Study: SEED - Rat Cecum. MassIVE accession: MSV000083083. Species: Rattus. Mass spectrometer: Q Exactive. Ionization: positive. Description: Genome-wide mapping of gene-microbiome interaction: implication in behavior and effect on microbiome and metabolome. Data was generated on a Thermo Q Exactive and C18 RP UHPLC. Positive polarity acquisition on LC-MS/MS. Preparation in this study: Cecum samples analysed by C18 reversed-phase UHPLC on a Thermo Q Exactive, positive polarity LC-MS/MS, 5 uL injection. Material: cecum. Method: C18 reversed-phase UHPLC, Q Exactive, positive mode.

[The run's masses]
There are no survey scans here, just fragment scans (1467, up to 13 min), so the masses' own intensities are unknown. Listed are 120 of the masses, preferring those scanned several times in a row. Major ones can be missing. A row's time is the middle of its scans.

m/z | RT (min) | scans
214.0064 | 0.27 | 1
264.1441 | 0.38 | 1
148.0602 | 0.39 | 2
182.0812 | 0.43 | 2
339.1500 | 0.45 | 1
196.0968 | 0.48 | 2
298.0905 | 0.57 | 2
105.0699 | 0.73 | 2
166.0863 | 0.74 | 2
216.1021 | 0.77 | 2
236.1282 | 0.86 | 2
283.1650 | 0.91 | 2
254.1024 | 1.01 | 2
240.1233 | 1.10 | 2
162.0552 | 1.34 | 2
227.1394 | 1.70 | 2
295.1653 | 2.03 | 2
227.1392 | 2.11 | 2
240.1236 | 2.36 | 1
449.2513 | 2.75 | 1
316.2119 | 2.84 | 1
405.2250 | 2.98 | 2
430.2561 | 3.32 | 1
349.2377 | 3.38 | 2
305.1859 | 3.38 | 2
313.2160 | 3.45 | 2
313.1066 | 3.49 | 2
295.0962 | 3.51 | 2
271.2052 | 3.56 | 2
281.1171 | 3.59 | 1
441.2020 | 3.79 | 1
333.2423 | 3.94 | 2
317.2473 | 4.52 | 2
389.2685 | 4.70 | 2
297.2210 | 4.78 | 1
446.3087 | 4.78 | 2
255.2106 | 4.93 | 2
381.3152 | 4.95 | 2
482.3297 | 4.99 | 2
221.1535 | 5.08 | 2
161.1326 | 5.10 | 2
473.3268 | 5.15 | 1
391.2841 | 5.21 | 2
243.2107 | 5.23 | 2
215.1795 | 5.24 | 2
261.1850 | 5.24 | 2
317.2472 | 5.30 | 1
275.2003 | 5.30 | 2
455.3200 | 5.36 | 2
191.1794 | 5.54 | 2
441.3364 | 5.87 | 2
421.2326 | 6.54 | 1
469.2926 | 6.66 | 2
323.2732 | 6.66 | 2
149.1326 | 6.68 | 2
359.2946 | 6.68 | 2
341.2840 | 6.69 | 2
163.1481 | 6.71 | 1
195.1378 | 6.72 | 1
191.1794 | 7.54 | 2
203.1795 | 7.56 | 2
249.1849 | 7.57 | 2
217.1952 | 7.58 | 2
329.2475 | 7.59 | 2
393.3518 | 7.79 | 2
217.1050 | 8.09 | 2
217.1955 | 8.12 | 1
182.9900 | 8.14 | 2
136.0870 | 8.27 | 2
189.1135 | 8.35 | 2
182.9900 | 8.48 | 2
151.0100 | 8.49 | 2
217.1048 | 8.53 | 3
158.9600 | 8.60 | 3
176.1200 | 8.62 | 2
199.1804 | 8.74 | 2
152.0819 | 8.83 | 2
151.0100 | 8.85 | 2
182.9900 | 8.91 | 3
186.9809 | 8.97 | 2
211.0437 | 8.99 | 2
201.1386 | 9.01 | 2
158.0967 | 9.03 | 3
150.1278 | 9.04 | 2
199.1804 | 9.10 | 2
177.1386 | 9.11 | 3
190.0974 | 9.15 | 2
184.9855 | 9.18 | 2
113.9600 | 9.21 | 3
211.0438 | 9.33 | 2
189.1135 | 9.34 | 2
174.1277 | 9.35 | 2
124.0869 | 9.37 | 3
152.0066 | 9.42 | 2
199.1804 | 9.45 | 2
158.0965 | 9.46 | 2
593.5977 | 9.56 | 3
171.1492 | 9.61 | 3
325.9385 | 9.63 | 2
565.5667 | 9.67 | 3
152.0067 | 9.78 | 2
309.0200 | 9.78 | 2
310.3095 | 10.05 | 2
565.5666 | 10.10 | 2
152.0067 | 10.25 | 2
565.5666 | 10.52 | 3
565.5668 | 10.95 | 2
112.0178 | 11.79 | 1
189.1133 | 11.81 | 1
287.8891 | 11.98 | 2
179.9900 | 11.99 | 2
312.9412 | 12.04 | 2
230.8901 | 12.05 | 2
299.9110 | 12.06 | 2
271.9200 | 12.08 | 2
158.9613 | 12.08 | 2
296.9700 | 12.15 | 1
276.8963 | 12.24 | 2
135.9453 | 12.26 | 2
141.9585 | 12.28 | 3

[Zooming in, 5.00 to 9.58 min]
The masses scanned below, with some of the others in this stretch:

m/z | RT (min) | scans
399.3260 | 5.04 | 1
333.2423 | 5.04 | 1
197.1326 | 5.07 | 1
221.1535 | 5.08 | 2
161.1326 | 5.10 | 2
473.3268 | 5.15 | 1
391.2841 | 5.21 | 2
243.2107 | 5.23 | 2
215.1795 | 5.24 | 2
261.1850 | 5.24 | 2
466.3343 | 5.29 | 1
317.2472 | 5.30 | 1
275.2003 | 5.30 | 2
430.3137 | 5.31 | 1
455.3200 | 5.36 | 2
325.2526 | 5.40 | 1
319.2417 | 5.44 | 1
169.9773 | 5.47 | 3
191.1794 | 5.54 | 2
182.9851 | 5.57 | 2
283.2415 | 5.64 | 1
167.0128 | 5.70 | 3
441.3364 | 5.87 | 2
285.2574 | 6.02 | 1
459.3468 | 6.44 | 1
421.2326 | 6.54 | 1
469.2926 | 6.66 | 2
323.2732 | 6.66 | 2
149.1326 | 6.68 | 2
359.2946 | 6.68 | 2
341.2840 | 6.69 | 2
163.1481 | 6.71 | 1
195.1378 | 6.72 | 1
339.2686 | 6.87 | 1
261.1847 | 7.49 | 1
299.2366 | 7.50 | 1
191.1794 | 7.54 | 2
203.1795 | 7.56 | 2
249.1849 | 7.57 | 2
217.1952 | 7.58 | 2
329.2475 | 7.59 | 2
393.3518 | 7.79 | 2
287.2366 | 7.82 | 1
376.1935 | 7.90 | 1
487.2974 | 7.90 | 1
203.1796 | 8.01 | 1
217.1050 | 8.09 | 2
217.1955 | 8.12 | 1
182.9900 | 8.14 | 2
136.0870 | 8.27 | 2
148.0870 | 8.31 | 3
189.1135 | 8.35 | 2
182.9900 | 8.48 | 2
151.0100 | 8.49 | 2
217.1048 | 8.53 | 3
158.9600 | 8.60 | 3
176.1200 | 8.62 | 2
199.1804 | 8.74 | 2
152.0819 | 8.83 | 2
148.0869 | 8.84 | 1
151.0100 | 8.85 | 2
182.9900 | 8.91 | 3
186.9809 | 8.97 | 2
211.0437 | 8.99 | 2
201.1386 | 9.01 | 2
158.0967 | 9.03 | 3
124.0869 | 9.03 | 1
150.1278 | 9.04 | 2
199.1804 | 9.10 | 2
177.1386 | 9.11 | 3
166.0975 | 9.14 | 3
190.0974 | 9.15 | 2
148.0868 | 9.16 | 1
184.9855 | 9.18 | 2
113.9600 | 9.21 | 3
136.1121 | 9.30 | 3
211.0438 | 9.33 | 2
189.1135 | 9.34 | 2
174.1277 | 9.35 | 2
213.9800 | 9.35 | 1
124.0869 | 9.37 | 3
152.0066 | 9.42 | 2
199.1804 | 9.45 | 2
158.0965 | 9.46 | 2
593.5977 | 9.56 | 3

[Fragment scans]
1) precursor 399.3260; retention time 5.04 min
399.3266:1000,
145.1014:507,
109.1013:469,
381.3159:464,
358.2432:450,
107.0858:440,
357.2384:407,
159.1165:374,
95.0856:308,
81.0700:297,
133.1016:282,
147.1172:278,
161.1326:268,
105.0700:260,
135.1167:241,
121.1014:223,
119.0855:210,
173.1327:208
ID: Ion formula C27H43O2+; adduct and structure open. Class: Steroids and steroid derivatives.

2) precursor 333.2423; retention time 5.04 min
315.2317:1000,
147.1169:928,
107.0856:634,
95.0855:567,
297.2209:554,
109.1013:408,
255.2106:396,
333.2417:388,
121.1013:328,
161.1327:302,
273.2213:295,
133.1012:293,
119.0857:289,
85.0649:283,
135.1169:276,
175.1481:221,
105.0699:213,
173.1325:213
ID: Ion formula C21H33O3+; adduct and structure open.

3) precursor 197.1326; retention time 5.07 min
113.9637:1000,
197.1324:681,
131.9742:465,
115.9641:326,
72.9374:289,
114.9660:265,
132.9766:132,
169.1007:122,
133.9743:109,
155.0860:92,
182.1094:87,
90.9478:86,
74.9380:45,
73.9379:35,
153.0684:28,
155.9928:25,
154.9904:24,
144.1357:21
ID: Tentative composition C15H17+. The call may need more than this one scan. Some main peaks are unassigned, so the spectrum may be mixed.

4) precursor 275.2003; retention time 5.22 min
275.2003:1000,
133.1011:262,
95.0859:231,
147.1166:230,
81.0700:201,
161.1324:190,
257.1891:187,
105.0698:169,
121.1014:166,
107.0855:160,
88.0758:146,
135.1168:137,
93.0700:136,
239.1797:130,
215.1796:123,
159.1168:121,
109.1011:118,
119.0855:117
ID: Mass differences fit H2O to 257.1891, 2 H2O to 239.1797, C2H4O2 to 215.1796. Low-mass fragments fit 161.1324 C12H17+, 147.1166 C11H15+, 133.1011 C10H13+, 95.0859 C7H11+, 81.0700 C6H9+.

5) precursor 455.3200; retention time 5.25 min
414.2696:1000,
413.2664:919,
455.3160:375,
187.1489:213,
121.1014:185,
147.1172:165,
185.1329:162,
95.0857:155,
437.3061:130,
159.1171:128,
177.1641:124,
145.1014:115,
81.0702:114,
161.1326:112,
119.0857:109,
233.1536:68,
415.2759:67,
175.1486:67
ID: Low-mass fragments fit 159.1171 C12H15+, 147.1172 C11H15+, 145.1014 C11H13+, 121.1014 C9H13+, 95.0857 C7H11+.

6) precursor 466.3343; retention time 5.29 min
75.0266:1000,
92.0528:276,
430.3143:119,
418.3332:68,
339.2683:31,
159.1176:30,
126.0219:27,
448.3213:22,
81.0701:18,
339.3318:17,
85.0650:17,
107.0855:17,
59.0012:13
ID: Tentatively CSCCNC(=O)CCC(C)C1CCC2C3C(O)CC4CC(O)CCC4(C)C3CCC12C or a related isomer (C27H47NO3S, [M+H]+). Class: Steroids and steroid derivatives.
Candidates for C27H47NO3S [M+H]+, with the chance of each:
- CSCCNC(=O)CCC(C)C1CCC2C3C(O)CC4CC(O)CCC4(C)C3CCC12C: 0.20
- CSCCNC(=O)CCC(C)C1CCC2C3CCC4CC(O)CCC4(C)C3CC(O)C12C: 0.08
- CSCCNC(=O)CCC(C)C1CCC2C3CC(O)C4CC(O)CCC4(C)C3CCC12C (in silico): 0.05
- none of these: 0.67

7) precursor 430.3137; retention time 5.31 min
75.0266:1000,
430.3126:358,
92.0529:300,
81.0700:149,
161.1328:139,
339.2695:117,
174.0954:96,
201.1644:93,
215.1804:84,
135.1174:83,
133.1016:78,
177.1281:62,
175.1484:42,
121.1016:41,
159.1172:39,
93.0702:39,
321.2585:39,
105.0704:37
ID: Comes out with scan 6, and the two masses fit one molecule, C27H47NO3S, as [M+H]+ there and [M+H-2H2O]+ here. That would make the ion C27H44NOS+.
Candidates for C27H47NO3S [M+H-2H2O]+, with the chance of each:
- CSCCNC(=O)CCC(C)C1CCC2C3C(O)CC4CC(O)CCC4(C)C3CCC12C: 0.24
- CSCCNC(=O)CCC(C)C1CCC2C3CC(O)C4CC(O)CCC4(C)C3CCC12C (in silico): 0.11
- CSCCNC(=O)CCC(C)C1CCC2C3CCC4CC(O)CCC4(C)C3CC(O)C12C: 0.04
- none of these: 0.61

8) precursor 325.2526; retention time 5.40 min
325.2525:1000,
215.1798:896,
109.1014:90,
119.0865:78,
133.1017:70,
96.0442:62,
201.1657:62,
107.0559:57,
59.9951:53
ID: Tentative composition C23H33O+.
Candidates, with the chance of each:
- C#CCOCC=C(C)C=CC=C(C)C=CC1=C(C)CCCC1(C)C as [M+H]+: 0.10
- 2,8-bis(4-methylphenyl)nonan-5-ol, Cc1ccc(C(C)CCC(O)CCC(C)c2ccc(C)cc2)cc1 as [M+H]+: 0.04
- C=CC1(C)CC=C2C(CCC3C(C)(CC=CC(=O)O)CCCC23C)C1 as [M+H-H2O]+: 0.04
- none of these: 0.82

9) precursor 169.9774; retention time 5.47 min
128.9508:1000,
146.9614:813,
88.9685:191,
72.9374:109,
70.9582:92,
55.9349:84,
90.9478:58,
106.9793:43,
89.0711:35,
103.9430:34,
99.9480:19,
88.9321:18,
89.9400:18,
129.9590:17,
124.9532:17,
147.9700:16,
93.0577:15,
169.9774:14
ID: Reads as inorganic or metal-containing ion.

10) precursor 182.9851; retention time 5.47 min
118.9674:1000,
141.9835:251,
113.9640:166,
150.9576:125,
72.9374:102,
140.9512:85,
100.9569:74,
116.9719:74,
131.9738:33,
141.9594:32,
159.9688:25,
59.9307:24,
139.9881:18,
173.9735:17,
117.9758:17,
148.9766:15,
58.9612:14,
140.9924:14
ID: Reads as inorganic or metal-containing ion.

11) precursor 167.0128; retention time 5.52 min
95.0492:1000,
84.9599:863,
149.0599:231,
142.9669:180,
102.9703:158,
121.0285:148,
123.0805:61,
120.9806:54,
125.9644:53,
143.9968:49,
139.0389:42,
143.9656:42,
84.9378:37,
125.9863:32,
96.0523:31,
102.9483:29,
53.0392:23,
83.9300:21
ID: Reads as inorganic or metal-containing ion.

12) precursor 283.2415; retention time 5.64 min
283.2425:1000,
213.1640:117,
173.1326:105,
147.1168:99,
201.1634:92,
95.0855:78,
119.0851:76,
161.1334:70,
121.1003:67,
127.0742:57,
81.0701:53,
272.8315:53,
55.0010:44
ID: Tentative composition C21H31+.
Candidates, with the chance of each:
- C=CC1CCC2C3C(O)CC4CC(O)CCC4(C)C3CCC12C as [M+H-2H2O]+: 0.18
- C=CC1CCC2C3CCC4CC(O)CCC4(C)C3CC(O)C12C as [M+H-2H2O]+: 0.09
- 3alpha-hydroxy-5alpha-pregnan-20-one, CC(=O)C1CCC2C3CCC4CC(O)CCC4(C)C3CCC12C as [M+H-2H2O]+: 0.03
- Allylestrenol, C=CCC1(O)CCC2C3CCC4=CCCCC4C3CCC21C as [M+H-H2O]+: 0.03
- none of these: 0.67

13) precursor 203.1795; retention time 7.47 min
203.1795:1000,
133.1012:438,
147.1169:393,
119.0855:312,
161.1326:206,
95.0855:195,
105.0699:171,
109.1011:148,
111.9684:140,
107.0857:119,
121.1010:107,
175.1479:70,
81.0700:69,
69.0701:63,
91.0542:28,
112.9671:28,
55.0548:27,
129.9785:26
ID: Ion formula C15H23+; adduct and structure open.

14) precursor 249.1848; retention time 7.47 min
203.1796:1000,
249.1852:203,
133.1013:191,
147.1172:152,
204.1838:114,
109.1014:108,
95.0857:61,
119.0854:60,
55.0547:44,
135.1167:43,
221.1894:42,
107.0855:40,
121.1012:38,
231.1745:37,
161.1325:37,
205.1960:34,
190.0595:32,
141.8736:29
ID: Ion formula C16H25O2+; adduct and structure open.

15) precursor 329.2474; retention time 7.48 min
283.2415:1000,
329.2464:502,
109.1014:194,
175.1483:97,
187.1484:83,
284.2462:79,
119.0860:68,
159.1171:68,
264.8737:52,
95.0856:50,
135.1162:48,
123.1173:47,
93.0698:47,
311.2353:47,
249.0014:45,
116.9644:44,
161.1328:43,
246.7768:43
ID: Ion formula C22H33O2+; adduct and structure open.

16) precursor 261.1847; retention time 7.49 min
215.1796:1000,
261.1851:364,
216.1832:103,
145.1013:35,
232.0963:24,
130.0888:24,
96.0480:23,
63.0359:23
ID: Ion formula C17H25O2+; adduct and structure open.

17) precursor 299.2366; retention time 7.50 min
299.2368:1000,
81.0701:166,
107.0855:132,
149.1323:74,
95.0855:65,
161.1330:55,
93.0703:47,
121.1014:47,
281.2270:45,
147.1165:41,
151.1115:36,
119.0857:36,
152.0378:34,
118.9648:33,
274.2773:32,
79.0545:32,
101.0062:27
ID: Ion formula C21H31O+; adduct and structure open.
Candidates, with the chance of each:
- CC(=O)C1CCC2C3C=CC4=CCCCC4(C)C3CCC12C as [M+H]+: 0.10
- 5beta-pregnan-3,20-dione, CC(=O)C1CCC2C3CCC4CC(=O)CCC4(C)C3CCC12C as [M+H-H2O]+: 0.05
- C=C1CCCCC1=CC=C1CCCC2(C)C(C(C)=O)CCC12 as [M+H]+: 0.04
- none of these: 0.81

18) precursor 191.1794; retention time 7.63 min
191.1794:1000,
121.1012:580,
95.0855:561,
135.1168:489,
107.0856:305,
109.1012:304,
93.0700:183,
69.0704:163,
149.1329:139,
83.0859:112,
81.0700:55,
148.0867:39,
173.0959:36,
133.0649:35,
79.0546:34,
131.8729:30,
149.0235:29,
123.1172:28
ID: Ion formula C14H23+; adduct and structure open.

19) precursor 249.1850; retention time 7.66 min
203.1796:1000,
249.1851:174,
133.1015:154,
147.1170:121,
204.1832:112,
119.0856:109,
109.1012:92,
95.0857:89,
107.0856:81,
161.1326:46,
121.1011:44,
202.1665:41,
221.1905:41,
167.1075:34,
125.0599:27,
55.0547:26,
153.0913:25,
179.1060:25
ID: C16H25O2+; most likely C16H24O2 as [M+H]+. No structure assigned.

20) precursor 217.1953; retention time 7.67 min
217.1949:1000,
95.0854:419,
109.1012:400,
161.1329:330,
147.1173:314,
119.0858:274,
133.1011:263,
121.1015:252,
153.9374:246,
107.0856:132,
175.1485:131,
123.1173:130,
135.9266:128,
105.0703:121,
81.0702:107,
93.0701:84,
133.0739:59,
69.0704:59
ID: Ion formula C16H25+; adduct and structure open.

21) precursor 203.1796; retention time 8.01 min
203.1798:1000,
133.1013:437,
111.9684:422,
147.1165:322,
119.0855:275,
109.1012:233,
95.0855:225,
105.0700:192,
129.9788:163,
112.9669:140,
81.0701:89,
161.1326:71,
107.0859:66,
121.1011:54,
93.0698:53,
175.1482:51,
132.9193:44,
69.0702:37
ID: Ion formula C15H23+; adduct and structure open.

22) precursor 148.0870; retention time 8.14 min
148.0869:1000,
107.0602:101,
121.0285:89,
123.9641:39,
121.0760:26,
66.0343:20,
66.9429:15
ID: Ion formula C8H10N3+; adduct and structure open.

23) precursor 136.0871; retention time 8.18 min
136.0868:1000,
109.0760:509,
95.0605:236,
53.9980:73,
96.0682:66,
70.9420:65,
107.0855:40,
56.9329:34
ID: Ion formula C7H10N3+; adduct and structure open.

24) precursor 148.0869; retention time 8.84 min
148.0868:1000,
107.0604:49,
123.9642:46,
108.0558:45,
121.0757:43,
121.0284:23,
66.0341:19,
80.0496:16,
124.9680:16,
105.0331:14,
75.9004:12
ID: Ion formula C8H10N3+; adduct and structure open.

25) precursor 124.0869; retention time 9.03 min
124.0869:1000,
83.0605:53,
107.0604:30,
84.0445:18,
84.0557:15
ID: Ion formula C6H10N3+; adduct and structure open.

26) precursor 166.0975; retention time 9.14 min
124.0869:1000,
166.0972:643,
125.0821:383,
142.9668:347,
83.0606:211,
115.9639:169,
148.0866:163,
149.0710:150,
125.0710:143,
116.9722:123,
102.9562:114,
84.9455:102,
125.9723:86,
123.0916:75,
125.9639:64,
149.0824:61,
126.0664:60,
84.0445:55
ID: C8H12N3O+; most likely C8H11N3O as [M+H]+. No structure assigned.

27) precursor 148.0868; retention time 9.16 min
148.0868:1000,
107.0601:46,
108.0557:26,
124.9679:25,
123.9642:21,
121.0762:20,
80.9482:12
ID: Ion formula C8H10N3+; adduct and structure open.

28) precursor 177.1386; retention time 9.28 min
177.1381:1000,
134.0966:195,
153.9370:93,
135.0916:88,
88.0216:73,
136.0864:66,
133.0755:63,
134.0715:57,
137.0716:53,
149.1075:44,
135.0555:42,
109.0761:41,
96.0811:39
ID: C11H17N2+; most likely C11H16N2 as [M+H]+. No structure assigned.
Candidates for C11H16N2 [M+H]+, with the chance of each:
- 1-(3-Methylphenyl)piperazine, Cc1cccc(N2CCNCC2)c1: 0.13
- CC1CC=CC(C2=CCN(C)C2)=N1: 0.07
- CC12CCC(c3cn[nH]c31)C2(C)C: 0.03
- none of these: 0.77

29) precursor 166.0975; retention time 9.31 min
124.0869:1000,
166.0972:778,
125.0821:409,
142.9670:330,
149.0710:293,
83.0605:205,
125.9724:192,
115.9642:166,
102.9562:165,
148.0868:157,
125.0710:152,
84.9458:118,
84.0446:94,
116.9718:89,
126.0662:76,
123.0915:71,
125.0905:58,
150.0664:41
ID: C8H12N3O+; most likely C8H11N3O as [M+H]+. No structure assigned.

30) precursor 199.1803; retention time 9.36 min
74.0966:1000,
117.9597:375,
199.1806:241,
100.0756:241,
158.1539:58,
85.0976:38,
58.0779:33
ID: C11H23N2O+; most likely C11H22N2O as [M+H]+. No structure assigned. Class: Organic carbonic acids and derivatives.
Candidates for C11H22N2O [M+H]+, with the chance of each:
- 3-cyclohexyl-1,1-diethylurea, CCN(CC)C(=O)NC1CCCCC1: 0.35
- none of these: 0.65

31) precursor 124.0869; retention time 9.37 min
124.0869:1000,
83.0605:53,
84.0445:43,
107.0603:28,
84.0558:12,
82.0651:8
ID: Ion formula C6H10N3+; adduct and structure open. Class: Diazines.

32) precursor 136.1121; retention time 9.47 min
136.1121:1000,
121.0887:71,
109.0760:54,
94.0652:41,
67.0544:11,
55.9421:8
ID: Ion formula C9H14N+; adduct and structure open.

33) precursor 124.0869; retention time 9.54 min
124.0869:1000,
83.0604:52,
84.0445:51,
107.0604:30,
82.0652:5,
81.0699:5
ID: Ion formula C6H10N3+; adduct and structure open. Class: Diazines.

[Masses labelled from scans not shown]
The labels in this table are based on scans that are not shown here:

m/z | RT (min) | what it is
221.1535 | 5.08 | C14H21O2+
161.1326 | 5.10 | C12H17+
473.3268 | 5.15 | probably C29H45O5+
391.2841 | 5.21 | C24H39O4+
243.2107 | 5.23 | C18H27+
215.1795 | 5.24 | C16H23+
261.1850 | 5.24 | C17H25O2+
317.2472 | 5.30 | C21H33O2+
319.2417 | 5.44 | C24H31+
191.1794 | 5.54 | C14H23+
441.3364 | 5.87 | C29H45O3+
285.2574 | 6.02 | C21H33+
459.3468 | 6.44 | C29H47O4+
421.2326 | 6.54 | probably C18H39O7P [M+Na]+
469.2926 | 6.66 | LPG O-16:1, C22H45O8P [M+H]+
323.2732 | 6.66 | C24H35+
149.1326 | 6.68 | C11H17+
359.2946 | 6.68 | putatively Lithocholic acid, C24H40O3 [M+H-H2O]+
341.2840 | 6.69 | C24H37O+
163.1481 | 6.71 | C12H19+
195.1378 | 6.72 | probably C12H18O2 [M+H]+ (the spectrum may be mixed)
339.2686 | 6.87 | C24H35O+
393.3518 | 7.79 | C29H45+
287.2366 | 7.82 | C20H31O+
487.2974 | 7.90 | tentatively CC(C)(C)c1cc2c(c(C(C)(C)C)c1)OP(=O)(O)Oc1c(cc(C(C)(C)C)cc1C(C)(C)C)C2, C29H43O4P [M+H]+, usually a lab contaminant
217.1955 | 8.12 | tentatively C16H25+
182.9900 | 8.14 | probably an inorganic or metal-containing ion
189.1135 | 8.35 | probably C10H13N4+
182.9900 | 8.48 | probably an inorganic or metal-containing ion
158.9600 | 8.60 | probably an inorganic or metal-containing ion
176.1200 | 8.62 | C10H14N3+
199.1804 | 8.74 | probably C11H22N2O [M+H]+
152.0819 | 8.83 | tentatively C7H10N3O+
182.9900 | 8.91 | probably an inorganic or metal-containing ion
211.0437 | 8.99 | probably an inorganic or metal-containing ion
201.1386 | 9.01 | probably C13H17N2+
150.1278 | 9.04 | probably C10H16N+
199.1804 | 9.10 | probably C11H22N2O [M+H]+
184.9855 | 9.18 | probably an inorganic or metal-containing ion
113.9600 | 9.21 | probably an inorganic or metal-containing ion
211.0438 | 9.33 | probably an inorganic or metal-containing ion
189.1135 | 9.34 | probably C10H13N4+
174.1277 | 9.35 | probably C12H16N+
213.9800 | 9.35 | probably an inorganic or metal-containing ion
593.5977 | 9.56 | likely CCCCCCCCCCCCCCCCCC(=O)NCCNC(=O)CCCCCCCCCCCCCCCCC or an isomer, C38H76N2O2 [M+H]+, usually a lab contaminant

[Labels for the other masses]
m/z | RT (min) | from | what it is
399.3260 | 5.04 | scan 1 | C27H43O2+
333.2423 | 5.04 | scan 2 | C21H33O3+
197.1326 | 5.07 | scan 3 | tentatively C15H17+ (the spectrum may be mixed)
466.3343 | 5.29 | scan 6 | tentatively CSCCNC(=O)CCC(C)C1CCC2C3C(O)CC4CC(O)CCC4(C)C3CCC12C or an isomer, C27H47NO3S [M+H]+
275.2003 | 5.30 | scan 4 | unlabelled
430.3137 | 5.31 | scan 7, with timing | probably [M+H-2H2O]+ of the molecule that gives 466.3343 (C27H47NO3S)
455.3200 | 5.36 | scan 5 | unlabelled
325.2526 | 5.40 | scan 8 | tentatively C23H33O+
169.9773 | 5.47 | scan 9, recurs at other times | probably an inorganic or metal-containing ion (perhaps background, or a peak's tail)
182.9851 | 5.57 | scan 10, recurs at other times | probably an inorganic or metal-containing ion (perhaps background, or a peak's tail)
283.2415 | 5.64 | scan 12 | tentatively C21H31+
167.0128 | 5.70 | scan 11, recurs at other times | probably an inorganic or metal-containing ion (perhaps background, or a peak's tail)
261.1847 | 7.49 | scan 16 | C17H25O2+
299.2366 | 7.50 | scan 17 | C21H31O+
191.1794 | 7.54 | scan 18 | C14H23+
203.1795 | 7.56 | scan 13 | C15H23+
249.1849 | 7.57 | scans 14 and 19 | probably C16H24O2 [M+H]+
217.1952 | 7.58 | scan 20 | C16H25+
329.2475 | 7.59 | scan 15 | C22H33O2+
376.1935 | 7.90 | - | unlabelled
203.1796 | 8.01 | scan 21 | C15H23+
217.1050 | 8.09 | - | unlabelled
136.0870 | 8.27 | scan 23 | C7H10N3+
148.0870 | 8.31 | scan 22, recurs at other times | C8H10N3+ (perhaps background, or a peak's tail)
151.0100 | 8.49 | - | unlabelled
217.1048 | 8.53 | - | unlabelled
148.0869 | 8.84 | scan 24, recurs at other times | C8H10N3+ (perhaps background, or a peak's tail)
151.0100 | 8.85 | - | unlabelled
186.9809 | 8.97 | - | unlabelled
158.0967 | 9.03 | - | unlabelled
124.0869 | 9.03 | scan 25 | C6H10N3+
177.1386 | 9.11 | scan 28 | probably C11H16N2 [M+H]+
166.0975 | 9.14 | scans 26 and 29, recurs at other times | probably C8H11N3O [M+H]+ (perhaps background, or a peak's tail)
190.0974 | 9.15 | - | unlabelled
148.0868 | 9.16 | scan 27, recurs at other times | C8H10N3+ (perhaps background, or a peak's tail)
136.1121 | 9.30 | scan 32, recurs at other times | C9H14N+ (perhaps background, or a peak's tail)
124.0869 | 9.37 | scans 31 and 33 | C6H10N3+
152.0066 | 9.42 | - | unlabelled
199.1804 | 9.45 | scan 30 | probably C11H22N2O [M+H]+
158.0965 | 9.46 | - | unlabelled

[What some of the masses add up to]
- At 5.29 min, 2 masses probably come from one molecule, tentatively CSCCNC(=O)CCC(C)C1CCC2C3C(O)CC4CC(O)CCC4(C)C3CCC12C or an isomer (C27H47NO3S): 466.3343 [M+H]+ and 430.3137 [M+H-2H2O]+.